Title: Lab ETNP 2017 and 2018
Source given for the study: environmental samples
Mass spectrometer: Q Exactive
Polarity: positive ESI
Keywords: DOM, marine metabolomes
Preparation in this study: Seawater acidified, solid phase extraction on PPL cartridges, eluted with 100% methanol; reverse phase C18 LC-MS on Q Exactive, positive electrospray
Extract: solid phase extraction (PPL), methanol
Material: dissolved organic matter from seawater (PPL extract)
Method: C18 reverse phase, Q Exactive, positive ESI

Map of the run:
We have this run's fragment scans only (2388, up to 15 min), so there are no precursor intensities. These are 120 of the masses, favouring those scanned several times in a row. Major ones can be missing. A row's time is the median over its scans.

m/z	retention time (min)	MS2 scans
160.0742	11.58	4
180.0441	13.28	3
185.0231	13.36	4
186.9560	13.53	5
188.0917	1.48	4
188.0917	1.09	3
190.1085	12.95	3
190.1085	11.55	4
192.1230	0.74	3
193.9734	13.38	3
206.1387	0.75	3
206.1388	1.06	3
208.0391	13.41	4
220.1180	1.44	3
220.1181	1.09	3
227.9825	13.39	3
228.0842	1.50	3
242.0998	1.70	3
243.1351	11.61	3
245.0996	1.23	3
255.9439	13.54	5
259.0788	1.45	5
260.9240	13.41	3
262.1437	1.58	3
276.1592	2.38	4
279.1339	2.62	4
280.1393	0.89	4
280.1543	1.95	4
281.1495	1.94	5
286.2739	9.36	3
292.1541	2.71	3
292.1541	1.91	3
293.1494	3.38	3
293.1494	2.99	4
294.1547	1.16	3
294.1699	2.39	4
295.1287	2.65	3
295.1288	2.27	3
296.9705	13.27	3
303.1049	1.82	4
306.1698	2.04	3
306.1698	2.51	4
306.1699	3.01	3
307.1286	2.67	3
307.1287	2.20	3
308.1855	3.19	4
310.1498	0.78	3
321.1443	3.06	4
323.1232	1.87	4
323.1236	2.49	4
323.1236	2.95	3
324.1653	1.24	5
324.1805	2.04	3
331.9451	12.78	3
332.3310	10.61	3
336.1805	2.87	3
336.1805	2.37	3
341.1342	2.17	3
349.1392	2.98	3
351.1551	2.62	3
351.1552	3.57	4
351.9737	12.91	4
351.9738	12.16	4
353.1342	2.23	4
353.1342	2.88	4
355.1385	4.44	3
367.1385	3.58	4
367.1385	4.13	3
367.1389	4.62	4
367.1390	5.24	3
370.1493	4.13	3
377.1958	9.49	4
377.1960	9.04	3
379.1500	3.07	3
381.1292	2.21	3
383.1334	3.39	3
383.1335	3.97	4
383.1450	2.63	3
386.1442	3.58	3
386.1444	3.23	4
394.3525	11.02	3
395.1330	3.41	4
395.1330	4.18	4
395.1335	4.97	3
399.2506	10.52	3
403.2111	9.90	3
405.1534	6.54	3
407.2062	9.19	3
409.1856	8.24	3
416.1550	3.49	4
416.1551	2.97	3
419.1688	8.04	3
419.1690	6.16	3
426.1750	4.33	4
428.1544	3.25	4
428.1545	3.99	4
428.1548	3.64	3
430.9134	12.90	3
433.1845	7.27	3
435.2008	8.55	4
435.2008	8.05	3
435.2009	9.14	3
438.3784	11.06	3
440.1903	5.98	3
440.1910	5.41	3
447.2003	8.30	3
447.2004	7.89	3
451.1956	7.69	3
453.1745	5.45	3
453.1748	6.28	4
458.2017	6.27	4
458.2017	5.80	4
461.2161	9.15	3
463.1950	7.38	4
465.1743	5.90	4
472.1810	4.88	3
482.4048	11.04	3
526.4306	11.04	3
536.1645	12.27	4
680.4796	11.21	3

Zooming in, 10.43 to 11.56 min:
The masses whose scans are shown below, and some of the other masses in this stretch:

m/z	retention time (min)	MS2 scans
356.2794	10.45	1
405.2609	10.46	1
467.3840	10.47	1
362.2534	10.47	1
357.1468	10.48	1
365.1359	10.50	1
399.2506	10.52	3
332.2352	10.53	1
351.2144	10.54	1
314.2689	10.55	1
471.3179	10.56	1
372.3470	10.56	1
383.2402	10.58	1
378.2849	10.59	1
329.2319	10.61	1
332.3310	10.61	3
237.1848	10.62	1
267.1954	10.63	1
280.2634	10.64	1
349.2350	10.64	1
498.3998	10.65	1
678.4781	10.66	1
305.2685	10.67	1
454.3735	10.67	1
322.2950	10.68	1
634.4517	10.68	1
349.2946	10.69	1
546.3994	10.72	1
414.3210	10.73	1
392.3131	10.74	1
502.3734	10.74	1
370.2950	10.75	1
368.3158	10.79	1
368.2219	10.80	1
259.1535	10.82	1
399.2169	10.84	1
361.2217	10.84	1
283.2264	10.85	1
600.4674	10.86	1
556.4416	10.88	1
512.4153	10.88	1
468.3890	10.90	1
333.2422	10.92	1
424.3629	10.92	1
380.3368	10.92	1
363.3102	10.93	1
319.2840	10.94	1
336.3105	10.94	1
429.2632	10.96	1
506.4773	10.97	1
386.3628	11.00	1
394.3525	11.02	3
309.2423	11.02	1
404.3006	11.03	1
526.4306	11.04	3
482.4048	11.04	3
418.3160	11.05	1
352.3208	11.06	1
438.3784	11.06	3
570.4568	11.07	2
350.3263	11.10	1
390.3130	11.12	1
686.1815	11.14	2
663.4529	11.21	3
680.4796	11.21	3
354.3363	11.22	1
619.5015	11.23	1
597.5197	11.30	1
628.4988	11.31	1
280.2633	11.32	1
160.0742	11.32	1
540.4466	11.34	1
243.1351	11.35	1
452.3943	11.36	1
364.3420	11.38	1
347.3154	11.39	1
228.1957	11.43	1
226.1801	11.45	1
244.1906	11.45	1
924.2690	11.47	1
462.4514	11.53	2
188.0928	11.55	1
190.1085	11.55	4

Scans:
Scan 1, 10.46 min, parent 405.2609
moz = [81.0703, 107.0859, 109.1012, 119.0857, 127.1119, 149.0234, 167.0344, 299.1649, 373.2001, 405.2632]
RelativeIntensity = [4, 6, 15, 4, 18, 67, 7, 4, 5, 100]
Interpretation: Ion C22H38NaO5+, likely [M+Na]+ of C22H38O5; structure open. Another ion of the same compound would help confirm this. Confidence 0.89.
Fragment ions:
- 405.2632 = C22H38NaO5+ precursor
- 167.0344 = C8H7O4+
- 149.0234 = C8H5O3+
- 127.1119 = C8H15O+
- 119.0857 = C9H11+
- 109.1012 = C8H13+
- 107.0859 = C8H11+
- 81.0703 = C6H9+

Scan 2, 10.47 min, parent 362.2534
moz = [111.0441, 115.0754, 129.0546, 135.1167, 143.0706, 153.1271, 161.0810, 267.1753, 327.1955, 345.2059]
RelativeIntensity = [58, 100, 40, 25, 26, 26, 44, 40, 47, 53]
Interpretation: Ion C18H36NO6+, likely [M+NH4]+ of C18H32O6; structure open. Confidence 0.85.
Fragment ions:
- 161.0810 = C7H13O4+
- 153.1271 = C10H17O+
- 143.0706 = C7H11O3+
- 135.1167 = C10H15+
- 129.0546 = C6H9O3+
- 115.0754 = C6H11O2+
- 111.0441 = C6H7O2+

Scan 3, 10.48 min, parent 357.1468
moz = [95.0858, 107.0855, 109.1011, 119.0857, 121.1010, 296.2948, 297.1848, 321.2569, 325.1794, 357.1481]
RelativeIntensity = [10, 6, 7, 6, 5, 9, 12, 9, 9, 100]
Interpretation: Low-mass fragments fit 121.1010 C9H13+, 119.0857 C9H11+, 109.1011 C8H13+, 107.0855 C8H11+, 95.0858 C7H11+.

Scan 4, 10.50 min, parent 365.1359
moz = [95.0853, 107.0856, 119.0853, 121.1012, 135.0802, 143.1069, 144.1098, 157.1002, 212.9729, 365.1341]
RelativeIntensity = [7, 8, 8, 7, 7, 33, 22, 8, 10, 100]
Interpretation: Best ion formula, uncertain: C20H22NaO5+. A better scan would help confirm this. Confidence 0.87.
Fragment ions:
- 365.1341 = C20H22NaO5+ precursor
- 157.1002 = C12H13+
- 143.1069 = C8H15O2+
- 135.0802 = C9H11O+
- 121.1012 = C9H13+
- 119.0853 = C9H11+
- 107.0856 = C8H11+
- 95.0853 = C7H11+

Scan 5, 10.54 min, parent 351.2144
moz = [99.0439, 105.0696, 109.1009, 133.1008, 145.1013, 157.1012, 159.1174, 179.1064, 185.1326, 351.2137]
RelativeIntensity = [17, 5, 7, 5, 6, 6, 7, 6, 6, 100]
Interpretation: Ion C18H32NaO5+, likely [M+Na]+ of C18H32O5; structure open. Another ion of the same compound would help confirm this. Confidence 0.74.
Fragment ions:
- 351.2137 = C18H32NaO5+ precursor
- 185.1326 = C14H17+
- 179.1064 = C11H15O2+
- 159.1174 = C12H15+
- 157.1012 = C12H13+
- 145.1013 = C11H13+
- 133.1008 = C10H13+
- 109.1009 = C8H13+
- 105.0696 = C8H9+
- 99.0439 = C5H7O2+

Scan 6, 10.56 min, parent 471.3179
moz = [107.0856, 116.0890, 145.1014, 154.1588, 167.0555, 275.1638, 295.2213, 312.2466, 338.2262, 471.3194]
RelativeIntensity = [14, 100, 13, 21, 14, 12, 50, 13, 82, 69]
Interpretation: Low-mass fragments fit 154.1588 C10H20N+, 145.1014 C11H13+, 107.0856 C8H11+.

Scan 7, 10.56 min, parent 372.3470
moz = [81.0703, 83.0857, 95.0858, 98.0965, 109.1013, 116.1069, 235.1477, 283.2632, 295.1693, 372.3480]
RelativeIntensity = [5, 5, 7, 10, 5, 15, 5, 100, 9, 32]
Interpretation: [M]+ of C22H46NO3; a weak lead is 2-hexadecanoyloxyethyl-(2-hydroxyethyl)-dimethylazanium, CCCCCCCCCCCCCCCC(=O)OCC[N+](C)(C)CCO or something close to it. Confidence 0.62.
Fragment ions:
- 372.3480 = C22H46NO3+ precursor
- 283.2632 = C18H35O2+ (C4H11NO lost)
- 116.1069 = C6H14NO+
- 109.1013 = C8H13+
- 98.0965 = C6H12N+
- 95.0858 = C7H11+
- 83.0857 = C6H11+
- 81.0703 = C6H9+

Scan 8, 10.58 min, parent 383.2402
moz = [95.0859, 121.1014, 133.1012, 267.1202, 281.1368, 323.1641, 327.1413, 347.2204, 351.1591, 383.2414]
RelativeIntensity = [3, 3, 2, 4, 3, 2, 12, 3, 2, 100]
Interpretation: Ion C19H36NaO6+, likely [M+Na]+ of C19H36O6; structure open. Another ion of the same compound would help confirm this. Confidence 0.91.
Fragment ions:
- 383.2414 = C19H36NaO6+ precursor
- 281.1368 = C13H22NaO5+ (C6H14O lost)
- 267.1202 = C12H20NaO5+ (C7H16O lost)
- 133.1012 = C10H13+
- 121.1014 = C9H13+
- 95.0859 = C7H11+

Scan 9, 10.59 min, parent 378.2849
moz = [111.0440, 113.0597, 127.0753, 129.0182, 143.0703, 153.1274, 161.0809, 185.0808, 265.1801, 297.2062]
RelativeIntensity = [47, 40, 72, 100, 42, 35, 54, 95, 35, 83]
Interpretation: Comes out with scan 8, and the two masses fit one molecule, C19H36O6, as [M+Na]+ there and [M+NH4]+ here. That would make the ion C19H40NO6+.
Fragment ions:
- 297.2062 = C17H29O4+
- 265.1801 = C16H25O3+
- 185.0808 = C9H13O4+
- 161.0809 = C7H13O4+
- 153.1274 = C10H17O+
- 143.0703 = C7H11O3+
- 129.0182 = C5H5O4+
- 127.0753 = C7H11O2+
- 113.0597 = C6H9O2+
- 111.0440 = C6H7O2+

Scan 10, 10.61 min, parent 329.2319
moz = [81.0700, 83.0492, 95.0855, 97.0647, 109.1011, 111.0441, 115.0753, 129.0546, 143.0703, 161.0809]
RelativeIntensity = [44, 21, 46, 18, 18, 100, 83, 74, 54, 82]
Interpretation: Elutes with scan 5, and together they fit one molecule, C18H32O5, as [M+Na]+ there and [M+H]+ here. The ion is then C18H33O5+.
Fragment ions:
- 161.0809 = C7H13O4+ (C11H20O lost)
- 143.0703 = C7H11O3+ (C11H22O2 lost)
- 129.0546 = C6H9O3+
- 115.0753 = C6H11O2+
- 111.0441 = C6H7O2+
- 109.1011 = C8H13+
- 97.0647 = C6H9O+
- 95.0855 = C7H11+
- 83.0492 = C5H7O+
- 81.0700 = C6H9+

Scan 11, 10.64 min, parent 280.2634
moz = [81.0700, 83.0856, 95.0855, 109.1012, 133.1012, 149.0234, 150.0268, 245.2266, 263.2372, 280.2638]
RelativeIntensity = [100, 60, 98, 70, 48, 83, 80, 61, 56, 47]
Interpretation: Tentatively the lipid FA 18:2 amide (C18H33NO, [M+H]+). Confidence 0.60.
Fragment ions:
- 280.2638 = C18H34NO+ precursor
- 263.2372 = C18H31O+ (NH3 lost)
- 245.2266 = C18H29+ (H2O + NH3 lost)
- 133.1012 = C10H13+
- 109.1012 = C8H13+ (C10H21NO lost)
- 95.0855 = C7H11+ (C11H23NO lost)
- 83.0856 = C6H11+ (C12H23NO lost)
- 81.0700 = C6H9+ (C12H25NO lost)

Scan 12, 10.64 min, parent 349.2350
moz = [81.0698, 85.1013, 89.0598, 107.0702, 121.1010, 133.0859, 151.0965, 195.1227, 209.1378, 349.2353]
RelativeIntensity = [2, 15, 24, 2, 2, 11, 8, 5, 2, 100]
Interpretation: Best ion formula, uncertain: C19H34NaO4+. Confidence 0.53.
Fragment ions:
- 349.2353 = C19H34NaO4+ precursor
- 151.0965 = C6H15O4+ (C13H19Na lost)
- 121.1010 = C9H13+
- 107.0702 = C4H11O3+
- 85.1013 = C6H13+
- 81.0698 = C6H9+

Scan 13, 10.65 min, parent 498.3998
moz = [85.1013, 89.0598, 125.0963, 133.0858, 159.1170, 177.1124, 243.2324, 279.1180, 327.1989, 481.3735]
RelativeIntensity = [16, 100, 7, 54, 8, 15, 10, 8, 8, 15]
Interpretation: [M+NH4]+ of C25H52O8; a weak lead is CCCCCCCCCCCOCCOCCOCCOCCOCCOCCOCCO or something close to it. Confidence 0.52. Class: Organooxygen compounds.
Fragment ions:
- 481.3735 = C25H53O8+ (NH3 lost)
- 243.2324 = C15H31O2+
- 177.1124 = C8H17O4+
- 159.1170 = C12H15+
- 133.0858 = C6H13O3+
- 125.0963 = C8H13O+
- 89.0598 = C4H9O2+
- 85.1013 = C6H13+

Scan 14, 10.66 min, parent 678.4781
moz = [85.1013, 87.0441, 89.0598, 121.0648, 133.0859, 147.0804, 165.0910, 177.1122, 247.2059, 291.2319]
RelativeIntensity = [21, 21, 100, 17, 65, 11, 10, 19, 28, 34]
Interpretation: [M+NH4]+ of C35H64O11; a weak lead is CCCCCCCCCc1ccc(OCCOCCOCCOCCOCCOCCOCCOCCOCCOCCO)cc1 or something close to it. Confidence 0.52. Class: Phenol ethers.
Possible structures for C35H64O11 [M+NH4]+ (probability):
- 18% CCCCCCCCCc1ccc(OCCOCCOCCOCCOCCOCCOCCOCCOCCOCCO)cc1
- 14% CCCCCCC(C)(C)c1ccc(OCCOCCOCCOCCOCCOCCOCCOCCOCCOCCO)cc1
- 6% CC(C)CC(C)CC(C)c1ccc(OCCOCCOCCOCCOCCOCCOCCOCCOCCOCCO)cc1
- 62% not listed
Fragment ions:
- 291.2319 = C19H31O2+
- 247.2059 = C17H27O+
- 177.1122 = C8H17O4+
- 165.0910 = C10H13O2+
- 147.0804 = C10H11O+
- 133.0859 = C6H13O3+
- 121.0648 = C8H9O+
- 89.0598 = C4H9O2+
- 87.0441 = C4H7O2+
- 85.1013 = C6H13+

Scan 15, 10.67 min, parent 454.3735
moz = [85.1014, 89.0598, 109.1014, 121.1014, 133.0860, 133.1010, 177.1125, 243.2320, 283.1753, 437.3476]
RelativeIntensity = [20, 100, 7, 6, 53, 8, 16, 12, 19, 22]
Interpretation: [M+NH4]+ of C23H48O7; a weak lead is CCCCCCCCCCCOCCOCCOCCOCCOCCOCCO or something close to it. Confidence 0.64. Class: Organooxygen compounds.
Fragment ions:
- 437.3476 = C23H49O7+ (NH3 lost)
- 283.1753 = C12H27O7+ (C11H25N lost)
- 243.2320 = C15H31O2+
- 177.1125 = C8H17O4+
- 133.1010 = C10H13+
- 133.0860 = C6H13O3+
- 121.1014 = C9H13+
- 109.1014 = C8H13+
- 89.0598 = C4H9O2+
- 85.1014 = C6H13+

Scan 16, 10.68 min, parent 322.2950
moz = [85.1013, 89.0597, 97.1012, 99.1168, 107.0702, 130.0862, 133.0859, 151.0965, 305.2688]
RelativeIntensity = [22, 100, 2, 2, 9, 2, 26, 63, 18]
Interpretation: [M+NH4]+ of C17H36O4; a weak lead is 2-[2-(2-undecoxyethoxy)ethoxy]ethanol, CCCCCCCCCCCOCCOCCOCCO or something close to it. Confidence 0.69. Class: Organooxygen compounds.
Fragment ions:
- 305.2688 = C17H37O4+ (NH3 lost)
- 151.0965 = C6H15O4+ (C11H25N lost)
- 107.0702 = C4H11O3+
- 85.1013 = C6H13+

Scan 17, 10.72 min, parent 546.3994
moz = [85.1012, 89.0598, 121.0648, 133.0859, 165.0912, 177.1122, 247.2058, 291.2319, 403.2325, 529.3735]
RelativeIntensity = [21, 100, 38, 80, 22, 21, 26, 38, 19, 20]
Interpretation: [M+NH4]+ of C29H52O8; a weak lead is CCCCCCCCCc1ccc(OCCOCCOCCOCCOCCOCCOCCO)cc1 or something close to it. Confidence 0.52. Class: Benzene and substituted derivatives.
Possible structures for C29H52O8 [M+NH4]+ (probability):
- 22% CCCCCCCCCc1ccc(OCCOCCOCCOCCOCCOCCOCCO)cc1
- 18% CCCCCCC(C)(C)c1ccc(OCCOCCOCCOCCOCCOCCOCCO)cc1
- 60% not listed
Fragment ions:
- 529.3735 = C29H53O8+ (NH3 lost)
- 403.2325 = C20H35O8+ (C9H21N lost)
- 291.2319 = C19H31O2+
- 247.2058 = C17H27O+
- 165.0912 = C10H13O2+
- 121.0648 = C8H9O+
- 85.1012 = C6H13+

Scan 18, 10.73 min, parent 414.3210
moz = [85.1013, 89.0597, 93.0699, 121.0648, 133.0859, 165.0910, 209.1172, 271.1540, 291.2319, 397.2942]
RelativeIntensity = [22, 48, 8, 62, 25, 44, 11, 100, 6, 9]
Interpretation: Ion C23H44NO5+, likely [M+NH4]+ of C23H40O5; structure open. Confidence 1.00.
Fragment ions:
- 397.2942 = C23H41O5+ (NH3 lost)
- 271.1540 = C14H23O5+ (C9H21N lost)
- 209.1172 = C12H17O3+
- 165.0910 = C10H13O2+
- 121.0648 = C8H9O+
- 93.0699 = C7H9+
- 85.1013 = C6H13+

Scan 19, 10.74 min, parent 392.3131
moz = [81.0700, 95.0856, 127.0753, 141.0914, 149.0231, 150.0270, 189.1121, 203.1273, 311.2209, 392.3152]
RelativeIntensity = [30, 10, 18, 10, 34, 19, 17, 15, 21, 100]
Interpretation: Ion C22H43NNaO3+, likely [M+Na]+ of C22H43NO3; structure open. A better scan would help confirm this. Confidence 0.73.
Fragment ions:
- 392.3152 = C22H43NNaO3+ precursor
- 141.0914 = C8H13O2+
- 127.0753 = C7H11O2+
- 95.0856 = C7H11+
- 81.0700 = C6H9+

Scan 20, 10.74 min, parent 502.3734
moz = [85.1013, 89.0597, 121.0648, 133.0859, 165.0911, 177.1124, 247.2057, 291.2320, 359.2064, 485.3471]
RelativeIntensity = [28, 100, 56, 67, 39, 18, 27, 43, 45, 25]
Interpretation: Ion C27H52NO7+, likely [M+NH4]+ of C27H48O7; structure open. Confidence 1.00.
Possible structures for C27H48O7 [M+NH4]+ (probability):
- 21% CCCCCCC(C)(C)c1ccc(OCCOCCOCCOCCOCCOCCO)cc1
- 14% CCCCCCCCCc1ccc(OCCOCCOCCOCCOCCOCCO)cc1
- 65% not listed
Fragment ions:
- 485.3471 = C27H49O7+ (NH3 lost)
- 359.2064 = C18H31O7+ (C9H21N lost)
- 247.2057 = C17H27O+
- 165.0911 = C10H13O2+
- 121.0648 = C8H9O+
- 85.1013 = C6H13+

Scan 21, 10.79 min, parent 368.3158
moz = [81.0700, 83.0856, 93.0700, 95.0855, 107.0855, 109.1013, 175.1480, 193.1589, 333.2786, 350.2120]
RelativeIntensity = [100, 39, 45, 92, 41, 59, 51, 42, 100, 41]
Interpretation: Tentatively the lipid FA 20:1 amide of glycine (C22H41NO3, [M+H]+). Confidence 0.53.
Fragment ions:
- 333.2786 = C22H37O2+ (H2O + NH3 lost)
- 193.1589 = C13H21O+ (C9H21NO2 lost)
- 175.1480 = C13H19+
- 109.1013 = C8H13+
- 107.0855 = C8H11+
- 95.0855 = C7H11+
- 93.0700 = C7H9+
- 83.0856 = C6H11+
- 81.0700 = C6H9+

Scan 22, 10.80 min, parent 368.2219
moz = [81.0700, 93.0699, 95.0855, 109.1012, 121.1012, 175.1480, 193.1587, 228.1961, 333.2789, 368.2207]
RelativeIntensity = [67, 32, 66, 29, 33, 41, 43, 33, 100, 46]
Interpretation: Ion formula C23H30NO3+; adduct and structure open. Confidence 0.99.
Fragment ions:
- 368.2207 = C23H30NO3+ precursor
- 193.1587 = C13H21O+ (C10H9NO2 lost)
- 175.1480 = C13H19+ (C10H11NO3 lost)
- 121.1012 = C9H13+
- 109.1012 = C8H13+
- 95.0855 = C7H11+
- 93.0699 = C7H9+
- 81.0700 = C6H9+

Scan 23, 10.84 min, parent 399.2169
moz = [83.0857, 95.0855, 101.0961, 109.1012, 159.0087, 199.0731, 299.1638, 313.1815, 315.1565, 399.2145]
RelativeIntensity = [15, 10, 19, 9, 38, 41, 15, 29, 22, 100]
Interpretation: Low-mass fragments fit 109.1012 C8H13+, 101.0961 C6H13O+, 95.0855 C7H11+, 83.0857 C6H11+.

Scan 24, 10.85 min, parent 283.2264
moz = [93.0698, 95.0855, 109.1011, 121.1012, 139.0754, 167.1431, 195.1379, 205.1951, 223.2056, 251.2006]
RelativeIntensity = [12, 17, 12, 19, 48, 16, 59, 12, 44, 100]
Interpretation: Ion C17H31O3+, likely [M+H]+ of C17H30O3; structure open. Confidence 0.86.
Fragment ions:
- 251.2006 = C16H27O2+ (CH4O lost)
- 223.2056 = C15H27O+ (C2H4O2 lost)
- 205.1951 = C15H25+ (C2H6O3 lost)
- 195.1379 = C12H19O2+ (C5H12O lost)
- 167.1431 = C11H19O+ (C6H12O2 lost)
- 139.0754 = C8H11O2+ (C9H20O lost)
- 121.1012 = C9H13+ (C8H18O3 lost)
- 109.1011 = C8H13+ (C9H18O3 lost)
- 95.0855 = C7H11+ (C10H20O3 lost)
- 93.0698 = C7H9+ (C10H22O3 lost)

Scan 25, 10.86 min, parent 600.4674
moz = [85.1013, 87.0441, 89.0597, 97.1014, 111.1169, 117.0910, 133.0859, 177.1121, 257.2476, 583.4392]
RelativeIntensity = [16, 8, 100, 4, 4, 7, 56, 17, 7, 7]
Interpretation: [M+NH4]+ of C30H62O10; a weak lead is CCCCCCCCCCOCC(C)OCC(C)OCCOCCOCCOCCOCCOCCOCCO or something close to it. Confidence 0.50. Class: Organooxygen compounds.
Fragment ions:
- 257.2476 = C16H33O2+
- 177.1121 = C8H17O4+
- 133.0859 = C6H13O3+
- 117.0910 = C6H13O2+
- 97.1014 = C7H13+
- 89.0597 = C4H9O2+
- 87.0441 = C4H7O2+
- 85.1013 = C6H13+

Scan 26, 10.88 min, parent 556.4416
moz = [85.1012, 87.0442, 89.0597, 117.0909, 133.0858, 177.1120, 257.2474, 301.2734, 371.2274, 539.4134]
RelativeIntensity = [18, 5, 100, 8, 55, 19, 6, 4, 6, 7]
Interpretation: [M+NH4]+ of C28H58O9; a weak lead is Octaethylene glycol monododecyl ether, CCCCCCCCCCCCOCCOCCOCCOCCOCCOCCOCCOCCO or something close to it. Confidence 0.58. Class: Organooxygen compounds.
Fragment ions:
- 371.2274 = C16H35O9+ (C12H27N lost)
- 301.2734 = C18H37O3+
- 257.2474 = C16H33O2+
- 177.1120 = C8H17O4+
- 133.0858 = C6H13O3+
- 117.0909 = C6H13O2+
- 89.0597 = C4H9O2+
- 87.0442 = C4H7O2+
- 85.1012 = C6H13+

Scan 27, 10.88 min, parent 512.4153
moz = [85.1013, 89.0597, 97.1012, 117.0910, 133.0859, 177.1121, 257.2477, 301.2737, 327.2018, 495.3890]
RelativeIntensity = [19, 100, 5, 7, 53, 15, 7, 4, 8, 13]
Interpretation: [M+NH4]+ of C26H54O8; probably Dodecylheptaglycol, CCCCCCCCCCCCOCCOCCOCCOCCOCCOCCOCCO or a near isomer. Confidence 0.70. Class: Organooxygen compounds.
Fragment ions:
- 495.3890 = C26H55O8+ (NH3 lost)
- 327.2018 = C14H31O8+ (C12H27N lost)
- 257.2477 = C16H33O2+
- 177.1121 = C8H17O4+
- 133.0859 = C6H13O3+
- 117.0910 = C6H13O2+
- 97.1012 = C7H13+
- 89.0597 = C4H9O2+
- 85.1013 = C6H13+

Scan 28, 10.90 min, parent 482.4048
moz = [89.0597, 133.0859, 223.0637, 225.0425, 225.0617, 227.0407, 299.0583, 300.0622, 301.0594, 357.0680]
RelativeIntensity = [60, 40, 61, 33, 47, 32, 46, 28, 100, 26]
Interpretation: Ion C25H56NO7+, likely [M+NH4]+ of C25H52O7; structure open.

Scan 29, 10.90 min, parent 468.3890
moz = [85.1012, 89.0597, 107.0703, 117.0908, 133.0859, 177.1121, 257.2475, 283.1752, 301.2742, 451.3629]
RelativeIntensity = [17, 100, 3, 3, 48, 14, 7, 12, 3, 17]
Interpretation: Ion C24H54NO7+, likely [M+NH4]+ of C24H50O7; structure open. Confidence 0.82. Class: Organooxygen compounds.
Possible structures for C24H50O7 [M+NH4]+ (probability):
- 38% Hexaethylene glycol monododecyl ether, CCCCCCCCCCCCOCCOCCOCCOCCOCCOCCO
- 5% CCCCCCCCCCC(C)OCCOCCOCCOCCOCCOCCO (in silico)
- 57% not listed
Fragment ions:
- 451.3629 = C24H51O7+ (NH3 lost)
- 283.1752 = C12H27O7+ (C12H27N lost)
- 257.2475 = C16H33O2+
- 85.1012 = C6H13+

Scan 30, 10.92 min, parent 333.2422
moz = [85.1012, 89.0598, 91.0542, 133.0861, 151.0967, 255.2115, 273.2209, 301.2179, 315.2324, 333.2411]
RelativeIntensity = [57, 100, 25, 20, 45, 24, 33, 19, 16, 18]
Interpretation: Ion formula C21H33O3+; adduct and structure open. A better scan would help confirm this. Confidence 0.98.
Fragment ions:
- 333.2411 = C21H33O3+ precursor
- 315.2324 = C21H31O2+ (H2O lost)
- 273.2209 = C19H29O+ (C2H4O2 lost)
- 255.2115 = C19H27+ (C2H6O3 lost)
- 91.0542 = C7H7+
- 85.1012 = C6H13+

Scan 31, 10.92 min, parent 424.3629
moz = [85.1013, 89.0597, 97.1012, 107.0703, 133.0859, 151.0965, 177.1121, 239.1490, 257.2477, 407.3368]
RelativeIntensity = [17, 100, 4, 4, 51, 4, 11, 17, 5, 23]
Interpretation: [M+NH4]+ of C22H46O6; probably Laureth-5, CCCCCCCCCCCCOCCOCCOCCOCCOCCO or a near isomer. Confidence 0.82.
Fragment ions:
- 407.3368 = C22H47O6+ (NH3 lost)
- 239.1490 = C10H23O6+ (C12H27N lost)
- 151.0965 = C6H15O4+
- 97.1012 = C7H13+
- 85.1013 = C6H13+

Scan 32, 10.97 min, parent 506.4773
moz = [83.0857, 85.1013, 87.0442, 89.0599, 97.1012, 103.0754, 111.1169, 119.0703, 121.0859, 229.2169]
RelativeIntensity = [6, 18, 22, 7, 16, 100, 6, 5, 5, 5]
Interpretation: Low-mass fragments fit 119.0703 C5H11O3+, 111.1169 C8H15+, 103.0754 C5H11O2+, 97.1012 C7H13+, 89.0599 C4H9O2+, 87.0442 C4H7O2+, 85.1013 C6H13+, 83.0857 C6H11+.

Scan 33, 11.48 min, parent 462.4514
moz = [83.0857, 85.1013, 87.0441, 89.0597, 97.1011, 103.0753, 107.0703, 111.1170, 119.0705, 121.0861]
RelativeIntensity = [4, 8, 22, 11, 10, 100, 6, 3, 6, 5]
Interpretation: Low-mass fragments fit 119.0705 C5H11O3+, 107.0703 C4H11O3+, 103.0753 C5H11O2+, 97.1011 C7H13+, 89.0597 C4H9O2+, 87.0441 C4H7O2+, 85.1013 C6H13+.

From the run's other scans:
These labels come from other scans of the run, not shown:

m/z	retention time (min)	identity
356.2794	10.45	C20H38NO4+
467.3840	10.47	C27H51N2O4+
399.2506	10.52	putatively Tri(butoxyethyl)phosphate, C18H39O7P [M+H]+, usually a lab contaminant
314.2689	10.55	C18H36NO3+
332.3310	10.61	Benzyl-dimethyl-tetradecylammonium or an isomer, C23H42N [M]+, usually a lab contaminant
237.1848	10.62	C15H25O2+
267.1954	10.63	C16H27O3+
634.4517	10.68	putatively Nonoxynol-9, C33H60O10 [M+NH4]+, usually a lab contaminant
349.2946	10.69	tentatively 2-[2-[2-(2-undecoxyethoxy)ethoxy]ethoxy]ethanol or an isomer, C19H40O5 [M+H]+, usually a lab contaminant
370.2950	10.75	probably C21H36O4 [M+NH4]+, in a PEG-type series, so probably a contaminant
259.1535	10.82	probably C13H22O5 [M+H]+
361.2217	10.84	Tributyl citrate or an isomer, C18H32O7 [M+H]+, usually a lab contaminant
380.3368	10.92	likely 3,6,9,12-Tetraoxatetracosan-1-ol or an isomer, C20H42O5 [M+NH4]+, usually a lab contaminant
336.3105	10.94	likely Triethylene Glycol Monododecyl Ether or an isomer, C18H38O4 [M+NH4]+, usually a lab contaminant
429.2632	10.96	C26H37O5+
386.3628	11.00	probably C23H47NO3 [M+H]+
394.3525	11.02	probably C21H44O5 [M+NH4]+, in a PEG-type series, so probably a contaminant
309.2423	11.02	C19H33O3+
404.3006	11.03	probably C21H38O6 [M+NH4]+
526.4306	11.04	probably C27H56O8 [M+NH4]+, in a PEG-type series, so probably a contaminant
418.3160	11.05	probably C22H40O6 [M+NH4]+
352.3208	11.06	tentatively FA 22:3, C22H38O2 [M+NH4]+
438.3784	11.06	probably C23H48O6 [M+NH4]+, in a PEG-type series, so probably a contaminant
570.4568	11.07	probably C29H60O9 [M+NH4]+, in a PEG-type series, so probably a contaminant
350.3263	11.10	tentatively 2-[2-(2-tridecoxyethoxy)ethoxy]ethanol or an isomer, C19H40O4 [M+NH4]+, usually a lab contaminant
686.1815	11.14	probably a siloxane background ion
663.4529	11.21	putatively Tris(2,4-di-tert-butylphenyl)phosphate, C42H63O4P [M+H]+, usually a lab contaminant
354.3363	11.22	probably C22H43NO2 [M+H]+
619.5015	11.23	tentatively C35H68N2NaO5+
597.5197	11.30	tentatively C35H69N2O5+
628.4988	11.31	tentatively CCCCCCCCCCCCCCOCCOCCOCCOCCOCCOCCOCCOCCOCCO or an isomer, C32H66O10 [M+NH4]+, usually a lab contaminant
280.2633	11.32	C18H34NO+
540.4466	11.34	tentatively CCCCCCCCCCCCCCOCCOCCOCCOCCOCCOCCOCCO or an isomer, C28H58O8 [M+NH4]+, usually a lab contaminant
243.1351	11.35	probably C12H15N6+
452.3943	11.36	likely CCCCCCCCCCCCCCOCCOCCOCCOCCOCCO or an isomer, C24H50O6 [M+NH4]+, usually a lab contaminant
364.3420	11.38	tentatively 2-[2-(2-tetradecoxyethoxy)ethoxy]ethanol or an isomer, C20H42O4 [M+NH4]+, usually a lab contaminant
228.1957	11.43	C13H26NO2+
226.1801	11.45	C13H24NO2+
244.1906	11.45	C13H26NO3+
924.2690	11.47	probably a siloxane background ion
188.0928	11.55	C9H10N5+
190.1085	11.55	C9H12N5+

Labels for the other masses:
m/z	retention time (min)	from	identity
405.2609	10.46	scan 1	probably C22H38O5 [M+Na]+
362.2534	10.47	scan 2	probably C18H32O6 [M+NH4]+
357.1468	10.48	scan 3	unlabelled
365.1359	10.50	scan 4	tentatively C20H22NaO5+
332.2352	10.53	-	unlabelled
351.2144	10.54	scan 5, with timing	probably [M+Na]+ of the molecule that gives 329.2319 (C18H32O5)
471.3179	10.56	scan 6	unlabelled
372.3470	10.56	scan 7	tentatively 2-hexadecanoyloxyethyl-(2-hydroxyethyl)-dimethylazanium or an isomer, C22H46NO3 [M]+
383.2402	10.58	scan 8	probably C19H36O6 [M+Na]+
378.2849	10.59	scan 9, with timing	probably [M+NH4]+ of the molecule that gives 383.2402 (C19H36O6)
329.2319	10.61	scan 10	probably C18H32O5 [M+H]+
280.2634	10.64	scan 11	tentatively FA 18:2 amide, C18H33NO [M+H]+
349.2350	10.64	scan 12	tentatively C19H34NaO4+
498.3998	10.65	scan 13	tentatively CCCCCCCCCCCOCCOCCOCCOCCOCCOCCOCCO or an isomer, C25H52O8 [M+NH4]+, usually a lab contaminant
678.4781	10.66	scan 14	tentatively CCCCCCCCCc1ccc(OCCOCCOCCOCCOCCOCCOCCOCCOCCOCCO)cc1 or an isomer, C35H64O11 [M+NH4]+, usually a lab contaminant
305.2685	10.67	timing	probably [M+H]+ of the molecule that gives 322.2950 (tentatively 2-[2-(2-undecoxyethoxy)ethoxy]ethanol or an isomer), usually a lab contaminant
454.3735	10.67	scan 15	tentatively CCCCCCCCCCCOCCOCCOCCOCCOCCOCCO or an isomer, C23H48O7 [M+NH4]+, usually a lab contaminant
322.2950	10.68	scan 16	tentatively 2-[2-(2-undecoxyethoxy)ethoxy]ethanol or an isomer, C17H36O4 [M+NH4]+, usually a lab contaminant
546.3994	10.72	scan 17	tentatively CCCCCCCCCc1ccc(OCCOCCOCCOCCOCCOCCOCCO)cc1 or an isomer, C29H52O8 [M+NH4]+, usually a lab contaminant
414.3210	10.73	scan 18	probably C23H40O5 [M+NH4]+, in a PEG-type series, so probably a contaminant
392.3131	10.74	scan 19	probably C22H43NO3 [M+Na]+
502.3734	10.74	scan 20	probably C27H48O7 [M+NH4]+, in a PEG-type series, so probably a contaminant
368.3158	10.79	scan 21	tentatively FA 20:1 amide of glycine, C22H41NO3 [M+H]+
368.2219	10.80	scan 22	C23H30NO3+
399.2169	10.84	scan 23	unlabelled
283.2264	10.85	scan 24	probably C17H30O3 [M+H]+
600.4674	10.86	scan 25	tentatively CCCCCCCCCCOCC(C)OCC(C)OCCOCCOCCOCCOCCOCCOCCO or an isomer, C30H62O10 [M+NH4]+, usually a lab contaminant
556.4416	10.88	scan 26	tentatively Octaethylene glycol monododecyl ether or an isomer, C28H58O9 [M+NH4]+, usually a lab contaminant
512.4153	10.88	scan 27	likely Dodecylheptaglycol or an isomer, C26H54O8 [M+NH4]+, usually a lab contaminant
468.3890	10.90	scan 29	probably C24H50O7 [M+NH4]+, in a PEG-type series, so probably a contaminant
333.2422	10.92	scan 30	probably C21H33O3+
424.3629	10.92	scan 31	likely Laureth-5 or an isomer, C22H46O6 [M+NH4]+, usually a lab contaminant
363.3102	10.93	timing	probably [M+H]+ of the molecule that gives 380.3368 (likely 3,6,9,12-Tetraoxatetracosan-1-ol or an isomer), usually a lab contaminant
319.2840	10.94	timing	probably [M+H]+ of the molecule that gives 336.3105 (likely Triethylene Glycol Monododecyl Ether or an isomer), usually a lab contaminant
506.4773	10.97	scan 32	unlabelled
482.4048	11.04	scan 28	probably C25H52O7 [M+NH4]+, in a PEG-type series, so probably a contaminant
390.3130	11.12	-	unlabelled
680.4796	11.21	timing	probably [M+NH4]+ of the molecule that gives 663.4529 (putatively Tris(2,4-di-tert-butylphenyl)phosphate), usually a lab contaminant
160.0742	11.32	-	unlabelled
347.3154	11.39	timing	probably [M+H]+ of the molecule that gives 364.3420 (tentatively 2-[2-(2-tetradecoxyethoxy)ethoxy]ethanol or an isomer), usually a lab contaminant
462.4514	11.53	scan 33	unlabelled

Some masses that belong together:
- At 10.58 min, 2 masses probably come from one molecule, C19H36O6: 383.2402 [M+Na]+ and 378.2849 [M+NH4]+.
- At 10.61 min, 2 masses probably come from one molecule, C18H32O5: 329.2319 [M+H]+ and 351.2144 [M+Na]+.
- At 10.68 min, 2 masses probably come from one molecule, tentatively 2-[2-(2-undecoxyethoxy)ethoxy]ethanol or an isomer (C17H36O4), usually a lab contaminant: 322.2950 [M+NH4]+ and 305.2685 [M+H]+.
- At 10.92 min, 2 masses probably come from one molecule, likely 3,6,9,12-Tetraoxatetracosan-1-ol or an isomer (C20H42O5), usually a lab contaminant: 380.3368 [M+NH4]+ and 363.3102 [M+H]+.
- At 10.94 min, 2 masses probably come from one molecule, likely Triethylene Glycol Monododecyl Ether or an isomer (C18H38O4), usually a lab contaminant: 336.3105 [M+NH4]+ and 319.2840 [M+H]+.
- At 11.21 min, 2 masses probably come from one molecule, putatively Tris(2,4-di-tert-butylphenyl)phosphate (C42H63O4P), usually a lab contaminant: 663.4529 [M+H]+ and 680.4796 [M+NH4]+.
- At 11.38 min, 2 masses probably come from one molecule, tentatively 2-[2-(2-tetradecoxyethoxy)ethoxy]ethanol or an isomer (C20H42O4), usually a lab contaminant: 364.3420 [M+NH4]+ and 347.3154 [M+H]+.